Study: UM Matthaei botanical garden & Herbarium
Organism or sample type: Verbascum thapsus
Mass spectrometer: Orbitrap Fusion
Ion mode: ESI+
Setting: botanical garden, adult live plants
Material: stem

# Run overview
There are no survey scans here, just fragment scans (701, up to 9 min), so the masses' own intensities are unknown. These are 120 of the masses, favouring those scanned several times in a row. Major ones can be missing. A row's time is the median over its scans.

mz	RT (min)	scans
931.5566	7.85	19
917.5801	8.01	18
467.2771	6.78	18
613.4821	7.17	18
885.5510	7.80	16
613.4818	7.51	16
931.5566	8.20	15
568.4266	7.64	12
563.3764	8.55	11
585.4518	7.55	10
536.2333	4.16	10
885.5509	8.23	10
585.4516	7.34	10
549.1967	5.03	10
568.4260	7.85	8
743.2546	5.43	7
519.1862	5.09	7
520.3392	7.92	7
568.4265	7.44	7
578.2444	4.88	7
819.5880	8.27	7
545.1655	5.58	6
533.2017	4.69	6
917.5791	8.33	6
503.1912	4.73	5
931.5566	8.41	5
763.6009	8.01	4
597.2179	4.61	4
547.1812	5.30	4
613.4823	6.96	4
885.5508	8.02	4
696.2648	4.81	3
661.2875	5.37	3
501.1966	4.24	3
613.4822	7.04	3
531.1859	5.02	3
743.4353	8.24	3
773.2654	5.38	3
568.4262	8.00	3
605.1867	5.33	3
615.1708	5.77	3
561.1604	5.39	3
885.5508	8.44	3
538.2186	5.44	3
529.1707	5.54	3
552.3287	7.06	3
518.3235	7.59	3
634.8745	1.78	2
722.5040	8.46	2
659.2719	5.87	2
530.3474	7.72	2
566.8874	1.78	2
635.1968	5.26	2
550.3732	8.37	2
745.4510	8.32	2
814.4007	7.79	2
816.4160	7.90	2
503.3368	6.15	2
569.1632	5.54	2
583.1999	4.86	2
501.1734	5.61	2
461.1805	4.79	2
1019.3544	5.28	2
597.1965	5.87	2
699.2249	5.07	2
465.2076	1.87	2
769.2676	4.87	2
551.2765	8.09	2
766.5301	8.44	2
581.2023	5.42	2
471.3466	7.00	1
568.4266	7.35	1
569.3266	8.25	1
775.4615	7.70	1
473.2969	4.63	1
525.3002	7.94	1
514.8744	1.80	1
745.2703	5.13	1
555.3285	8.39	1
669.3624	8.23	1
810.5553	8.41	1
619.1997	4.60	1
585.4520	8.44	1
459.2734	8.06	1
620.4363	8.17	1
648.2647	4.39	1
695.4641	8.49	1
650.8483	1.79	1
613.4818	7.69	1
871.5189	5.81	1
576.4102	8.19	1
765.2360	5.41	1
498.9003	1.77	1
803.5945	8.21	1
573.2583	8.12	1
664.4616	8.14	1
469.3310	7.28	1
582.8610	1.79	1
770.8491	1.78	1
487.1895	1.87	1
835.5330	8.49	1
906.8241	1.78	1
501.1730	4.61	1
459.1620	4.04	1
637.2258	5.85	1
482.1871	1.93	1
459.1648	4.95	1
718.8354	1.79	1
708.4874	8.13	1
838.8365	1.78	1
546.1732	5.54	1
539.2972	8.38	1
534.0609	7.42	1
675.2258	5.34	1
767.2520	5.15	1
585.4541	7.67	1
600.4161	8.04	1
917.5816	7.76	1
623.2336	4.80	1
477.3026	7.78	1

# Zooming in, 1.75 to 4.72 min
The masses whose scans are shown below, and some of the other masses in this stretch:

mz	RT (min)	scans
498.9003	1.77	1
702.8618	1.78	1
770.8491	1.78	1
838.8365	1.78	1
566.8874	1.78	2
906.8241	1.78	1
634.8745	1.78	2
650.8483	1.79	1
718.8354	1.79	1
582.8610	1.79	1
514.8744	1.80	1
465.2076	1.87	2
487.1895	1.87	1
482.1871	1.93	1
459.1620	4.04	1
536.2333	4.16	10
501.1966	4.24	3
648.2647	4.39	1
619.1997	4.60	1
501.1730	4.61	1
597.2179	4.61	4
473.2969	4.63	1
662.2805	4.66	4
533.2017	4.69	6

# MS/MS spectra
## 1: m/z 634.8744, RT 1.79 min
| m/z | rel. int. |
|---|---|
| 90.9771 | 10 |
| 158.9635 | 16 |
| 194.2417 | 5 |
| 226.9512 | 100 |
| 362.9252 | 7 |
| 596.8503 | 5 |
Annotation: Likely salt cluster ion.

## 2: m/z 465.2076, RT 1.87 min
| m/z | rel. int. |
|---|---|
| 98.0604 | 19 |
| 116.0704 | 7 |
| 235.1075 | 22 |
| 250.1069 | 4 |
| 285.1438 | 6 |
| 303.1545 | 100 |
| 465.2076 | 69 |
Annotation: [M+H]+ of C19H32N2O11; a weak lead is COC1=C(NC(CCC(N)=O)COC2OC(CO)C(O)C(O)C2O)CC(O)(CO)CC1=O or something close to it.
Fragment ions:
- 98.0604 C5H8NO+
- 116.0704 C5H10NO2+
- 235.1075 C12H15N2O3+
- 250.1069 C13H16NO4+
- 285.1438 C13H21N2O5+
- 303.1545 C13H23N2O6+
- 465.2076 C19H33N2O11+ (precursor)
Structure candidates for C19H32N2O11 [M+H]+, most likely first:
- COC1=C(NC(CCC(N)=O)COC2OC(CO)C(O)C(O)C2O)CC(O)(CO)CC1=O, p=0.38
- COC1=C(NC(CCC(N)=O)COC2C(CO)OC(O)C(O)C2O)CC(O)(CO)CC1=O, p=0.18
- COC1=C(NC(CO)CCC(N)=O)CC(CO)(OC2C(CO)OC(O)C(O)C2O)CC1=O, p=0.03
- not listed, p=0.41

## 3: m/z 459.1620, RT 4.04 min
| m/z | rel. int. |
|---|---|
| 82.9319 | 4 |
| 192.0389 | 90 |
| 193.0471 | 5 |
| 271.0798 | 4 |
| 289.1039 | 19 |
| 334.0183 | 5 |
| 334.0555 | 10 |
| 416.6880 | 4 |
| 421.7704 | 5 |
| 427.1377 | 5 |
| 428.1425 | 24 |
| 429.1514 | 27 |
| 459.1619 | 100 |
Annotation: Tentative composition C22H28NaO9+.
Fragment ions:
- 192.0389 C8H9NaO4+•
- 193.0471 C8H10NaO4+
- 271.0798 C10H16NaO7+
- 289.1039 C14H18NaO5+
- 427.1377 C21H24NaO8+ loss of CH4O
- 428.1425 C21H25NaO8+•
- 429.1514 C21H26NaO8+ loss of CH2O
- 459.1619 C22H28NaO9+ (precursor)

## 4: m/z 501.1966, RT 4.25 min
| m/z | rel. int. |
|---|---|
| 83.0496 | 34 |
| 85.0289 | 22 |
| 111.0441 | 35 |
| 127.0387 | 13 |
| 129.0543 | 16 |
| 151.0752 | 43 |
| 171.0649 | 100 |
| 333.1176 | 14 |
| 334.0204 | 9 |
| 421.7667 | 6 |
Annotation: Composition C23H33O12+; not identified further.
Fragment ions:
- 83.0496 C5H7O+
- 85.0289 C4H5O2+
- 111.0441 C6H7O2+
- 127.0387 C6H7O3+
- 129.0543 C6H9O3+
- 151.0752 C9H11O2+
- 171.0649 C8H11O4+
- 333.1176 C14H21O9+

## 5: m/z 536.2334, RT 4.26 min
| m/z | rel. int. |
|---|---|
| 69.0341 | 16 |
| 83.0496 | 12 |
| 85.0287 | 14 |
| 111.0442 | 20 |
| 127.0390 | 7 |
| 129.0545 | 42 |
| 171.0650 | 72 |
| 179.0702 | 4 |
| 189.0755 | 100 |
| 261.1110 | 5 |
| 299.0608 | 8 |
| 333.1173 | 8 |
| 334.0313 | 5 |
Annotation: Likely formula C23H34O13 ([M+NH4]+, ion C23H38NO13+).
Fragment ions:
- 69.0341 C4H5O+
- 83.0496 C5H7O+
- 85.0287 C4H5O2+
- 111.0442 C6H7O2+
- 127.0390 C6H7O3+
- 129.0545 C6H9O3+
- 171.0650 C8H11O4+
- 179.0702 C10H11O3+
- 189.0755 C8H13O5+
- 299.0608 C9H15O11+
- 333.1173 C14H21O9+

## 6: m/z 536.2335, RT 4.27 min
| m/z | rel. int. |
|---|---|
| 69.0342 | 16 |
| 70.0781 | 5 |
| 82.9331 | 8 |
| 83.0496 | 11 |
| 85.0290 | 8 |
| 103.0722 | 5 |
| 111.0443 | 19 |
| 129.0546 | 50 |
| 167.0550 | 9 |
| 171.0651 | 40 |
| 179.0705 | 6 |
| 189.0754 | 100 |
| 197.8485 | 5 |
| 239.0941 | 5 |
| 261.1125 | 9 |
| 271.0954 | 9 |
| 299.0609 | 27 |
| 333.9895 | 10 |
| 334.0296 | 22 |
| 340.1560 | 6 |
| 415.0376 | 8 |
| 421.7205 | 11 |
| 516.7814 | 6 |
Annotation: Likely formula C23H34O13 ([M+NH4]+, ion C23H38NO13+).
Fragment ions:
- 69.0342 C4H5O+
- 83.0496 C5H7O+
- 85.0290 C4H5O2+
- 111.0443 C6H7O2+
- 129.0546 C6H9O3+
- 167.0550 C5H11O6+
- 171.0651 C8H11O4+
- 179.0705 C10H11O3+
- 189.0754 C8H13O5+
- 261.1125 C15H17O4+
- 271.0954 C16H15O4+
- 299.0609 C9H15O11+
- 340.1560 C20H22NO4+

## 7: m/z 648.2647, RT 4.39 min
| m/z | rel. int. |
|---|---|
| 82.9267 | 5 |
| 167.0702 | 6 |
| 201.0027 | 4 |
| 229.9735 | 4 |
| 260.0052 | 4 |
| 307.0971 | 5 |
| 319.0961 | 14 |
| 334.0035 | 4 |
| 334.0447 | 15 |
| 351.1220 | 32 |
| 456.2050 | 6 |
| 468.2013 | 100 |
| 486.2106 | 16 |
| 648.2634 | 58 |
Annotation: Losses from the precursor: C6H10O5 to 486.2106, C6H12O6 to 468.2013. Ranked ion formulas (unconfirmed): C33H46NO8S2+ 0.19.

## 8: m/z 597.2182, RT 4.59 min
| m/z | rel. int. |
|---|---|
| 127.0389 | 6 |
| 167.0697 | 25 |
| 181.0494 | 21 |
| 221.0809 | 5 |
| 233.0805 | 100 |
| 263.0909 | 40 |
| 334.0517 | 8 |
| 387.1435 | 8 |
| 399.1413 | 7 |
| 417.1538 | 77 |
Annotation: [M+H]+ of C28H36O14; a weak lead is COc1cc(C(=O)C2COC(c3cc(OC)c(OC4OC(CO)C(O)C(O)C4O)c(OC)c3)C2CO)cc(OC)c1O or something close to it.
Fragment ions:
- 127.0389 C6H7O3+
- 167.0697 C9H11O3+
- 181.0494 C9H9O4+
- 221.0809 C12H13O4+
- 233.0805 C13H13O4+
- 263.0909 C14H15O5+
- 387.1435 C21H23O7+
- 417.1538 C22H25O8+

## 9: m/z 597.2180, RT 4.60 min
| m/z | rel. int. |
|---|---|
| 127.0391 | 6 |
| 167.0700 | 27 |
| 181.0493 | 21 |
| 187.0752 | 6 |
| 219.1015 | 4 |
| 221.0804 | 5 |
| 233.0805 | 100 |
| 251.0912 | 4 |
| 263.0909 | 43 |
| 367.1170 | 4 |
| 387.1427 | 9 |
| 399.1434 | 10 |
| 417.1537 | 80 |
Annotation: [M+H]+ of C28H36O14; a weak lead is COc1cc(C(=O)C2COC(c3cc(OC)c(OC4OC(CO)C(O)C(O)C4O)c(OC)c3)C2CO)cc(OC)c1O or something close to it. Class: Lignan glycosides.
Fragment ions:
- 127.0391 C6H7O3+
- 167.0700 C9H11O3+
- 181.0493 C9H9O4+
- 187.0752 C12H11O2+
- 219.1015 C13H15O3+
- 221.0804 C12H13O4+
- 233.0805 C13H13O4+
- 251.0912 C13H15O5+
- 263.0909 C14H15O5+
- 387.1427 C21H23O7+
- 399.1434 C22H23O7+
- 417.1537 C22H25O8+

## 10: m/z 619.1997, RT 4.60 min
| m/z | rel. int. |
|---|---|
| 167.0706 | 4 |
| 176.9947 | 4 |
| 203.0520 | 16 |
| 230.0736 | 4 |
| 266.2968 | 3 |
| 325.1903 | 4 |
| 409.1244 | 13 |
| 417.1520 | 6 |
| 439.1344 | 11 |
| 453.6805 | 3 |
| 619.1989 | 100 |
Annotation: Appears at about the same time as scan 8, and together they fit one molecule, C28H36O14, as [M+H]+ there and [M+Na]+ here. The ion is then C28H36NaO14+.
Fragment ions:
- 167.0706 C9H11O3+
- 203.0520 C6H12NaO6+
- 230.0736 C17H10O+•
- 409.1244 C21H22NaO7+
- 417.1520 C20H26NaO8+
- 619.1989 C28H36NaO14+ (precursor)
Structure candidates for C28H36O14 [M+Na]+, most likely first:
- COc1cc(C2OC(OC3OC(CO)C(O)C(O)C3O)C3C(c4cc(OC)c(O)c(OC)c4)OCC23)cc(OC)c1O (in silico), p=0.13
- COc1cc(C(=O)C2COC(c3cc(OC)c(O)c(OC)c3)C2COC2OC(CO)C(O)C(O)C2O)cc(OC)c1O, p=0.09
- COc1cc(CC2C(=O)OCC2C(OC2OC(CO)C(O)C(O)C2O)c2cc(OC)c(O)c(OC)c2)cc(OC)c1O (in silico), p=0.03
- not listed, p=0.75

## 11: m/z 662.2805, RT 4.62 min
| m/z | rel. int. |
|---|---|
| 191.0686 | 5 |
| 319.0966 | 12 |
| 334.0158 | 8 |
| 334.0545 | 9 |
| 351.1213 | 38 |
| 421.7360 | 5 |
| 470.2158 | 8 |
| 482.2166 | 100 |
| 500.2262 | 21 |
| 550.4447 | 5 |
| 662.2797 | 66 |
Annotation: Losses from the precursor: C6H10O5 to 500.2262, C6H12O6 to 482.2166.

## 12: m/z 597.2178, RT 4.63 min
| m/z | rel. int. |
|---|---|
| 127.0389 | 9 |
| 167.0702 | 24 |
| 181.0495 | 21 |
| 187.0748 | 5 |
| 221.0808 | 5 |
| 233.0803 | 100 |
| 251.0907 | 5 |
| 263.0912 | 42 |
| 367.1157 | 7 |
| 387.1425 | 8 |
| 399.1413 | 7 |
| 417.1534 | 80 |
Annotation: [M+H]+ of C28H36O14; a weak lead is COc1cc(C(=O)C2COC(c3cc(OC)c(OC4OC(CO)C(O)C(O)C4O)c(OC)c3)C2CO)cc(OC)c1O or something close to it.
Fragment ions:
- 127.0389 C6H7O3+
- 167.0702 C9H11O3+
- 181.0495 C9H9O4+
- 187.0748 C12H11O2+
- 221.0808 C12H13O4+
- 233.0803 C13H13O4+
- 251.0907 C13H15O5+
- 263.0912 C14H15O5+
- 387.1425 C21H23O7+
- 417.1534 C22H25O8+

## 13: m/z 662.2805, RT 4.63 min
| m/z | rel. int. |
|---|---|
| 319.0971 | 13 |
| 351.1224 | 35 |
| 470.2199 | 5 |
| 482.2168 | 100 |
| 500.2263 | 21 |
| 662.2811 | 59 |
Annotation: Losses from the precursor: C6H10O5 to 500.2263, C6H12O6 to 482.2168. Ranked ion formulas (unconfirmed): C33H44NO13+ 0.45.

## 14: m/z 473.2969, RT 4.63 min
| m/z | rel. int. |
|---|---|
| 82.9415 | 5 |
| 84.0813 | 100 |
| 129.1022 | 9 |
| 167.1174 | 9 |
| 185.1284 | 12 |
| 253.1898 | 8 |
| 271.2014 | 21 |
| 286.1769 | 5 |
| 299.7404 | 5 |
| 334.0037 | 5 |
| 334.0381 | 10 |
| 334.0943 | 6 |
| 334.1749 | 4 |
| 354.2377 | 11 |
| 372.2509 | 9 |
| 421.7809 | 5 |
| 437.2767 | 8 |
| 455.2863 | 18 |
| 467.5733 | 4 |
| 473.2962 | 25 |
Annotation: Losses from the precursor: H2O to 455.2863. Low-mass fragments fit 84.0813 C5H10N+. Often a marker: 84.0813 (lysine or pipecolate immonium); isomers are possible. Ranked ion formulas (unconfirmed): C22H41N4O7+ 0.12.

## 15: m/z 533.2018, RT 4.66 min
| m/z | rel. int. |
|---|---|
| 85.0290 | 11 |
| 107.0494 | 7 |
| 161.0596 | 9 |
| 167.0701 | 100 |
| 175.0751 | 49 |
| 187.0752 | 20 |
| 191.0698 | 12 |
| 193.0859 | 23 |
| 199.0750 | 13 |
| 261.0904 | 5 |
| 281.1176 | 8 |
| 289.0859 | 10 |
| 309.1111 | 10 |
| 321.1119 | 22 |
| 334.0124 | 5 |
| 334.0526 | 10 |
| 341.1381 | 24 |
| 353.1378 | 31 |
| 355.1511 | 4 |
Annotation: [M+H-H2O]+ of C27H34O12; a weak lead is COc1cc(C2Oc3c(OC)cc(C=CCO)cc3C2COC2OC(CO)C(O)C(O)C2O)cc(OC)c1O or something close to it. Class: 2-arylbenzofuran flavonoids.
Fragment ions:
- 85.0290 C4H5O2+
- 107.0494 C7H7O+
- 161.0596 C10H9O2+
- 167.0701 C9H11O3+
- 175.0751 C11H11O2+
- 187.0752 C12H11O2+
- 191.0698 C11H11O3+
- 193.0859 C11H13O3+
- 199.0750 C13H11O2+
- 261.0904 C18H13O2+
- 281.1176 C18H17O3+
- 289.0859 C19H13O3+
- 309.1111 C19H17O4+
- 321.1119 C20H17O4+
- 341.1381 C20H21O5+
- 353.1378 C21H21O5+

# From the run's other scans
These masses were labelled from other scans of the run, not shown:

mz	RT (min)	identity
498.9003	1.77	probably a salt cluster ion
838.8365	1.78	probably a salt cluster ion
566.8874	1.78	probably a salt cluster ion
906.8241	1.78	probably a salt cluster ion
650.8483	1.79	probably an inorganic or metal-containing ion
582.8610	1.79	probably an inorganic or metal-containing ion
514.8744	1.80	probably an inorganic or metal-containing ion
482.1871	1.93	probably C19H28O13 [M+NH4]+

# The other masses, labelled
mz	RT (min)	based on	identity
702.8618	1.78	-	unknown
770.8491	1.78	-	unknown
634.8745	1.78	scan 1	probably a salt cluster ion
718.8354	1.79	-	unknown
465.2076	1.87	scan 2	tentatively COC1=C(NC(CCC(N)=O)COC2OC(CO)C(O)C(O)C2O)CC(O)(CO)CC1=O or an isomer, C19H32N2O11 [M+H]+
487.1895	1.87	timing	probably [M+Na]+ of the molecule that gives 465.2076 (C19H32N2O11)
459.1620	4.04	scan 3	tentatively C22H28NaO9+
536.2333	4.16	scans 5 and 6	probably C23H34O13 [M+NH4]+
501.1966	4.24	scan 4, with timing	probably [M+H-H2O]+ of the molecule that gives 536.2333 (C23H34O13)
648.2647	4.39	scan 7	unknown
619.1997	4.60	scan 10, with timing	probably [M+Na]+ of the molecule that gives 597.2179 (C28H36O14)
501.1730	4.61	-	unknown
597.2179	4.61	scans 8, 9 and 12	tentatively COc1cc(C(=O)C2COC(c3cc(OC)c(OC4OC(CO)C(O)C(O)C4O)c(OC)c3)C2CO)cc(OC)c1O or an isomer, C28H36O14 [M+H]+
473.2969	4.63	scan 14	unknown
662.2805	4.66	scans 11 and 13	unknown
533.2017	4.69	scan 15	tentatively COc1cc(C2Oc3c(OC)cc(C=CCO)cc3C2COC2OC(CO)C(O)C(O)C2O)cc(OC)c1O or an isomer, C27H34O12 [M+H-H2O]+

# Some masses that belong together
- At 1.87 min, 2 masses probably come from one molecule, tentatively COC1=C(NC(CCC(N)=O)COC2OC(CO)C(O)C(O)C2O)CC(O)(CO)CC1=O or an isomer (C19H32N2O11): 465.2076 [M+H]+ and 487.1895 [M+Na]+.
- At 4.16 min, 2 masses probably come from one molecule, C23H34O13: 536.2333 [M+NH4]+ and 501.1966 [M+H-H2O]+.
- At 4.61 min, 2 masses probably come from one molecule, tentatively COc1cc(C(=O)C2COC(c3cc(OC)c(OC4OC(CO)C(O)C(O)C4O)c(OC)c3)C2CO)cc(OC)c1O or an isomer (C28H36O14): 597.2179 [M+H]+ and 619.1997 [M+Na]+.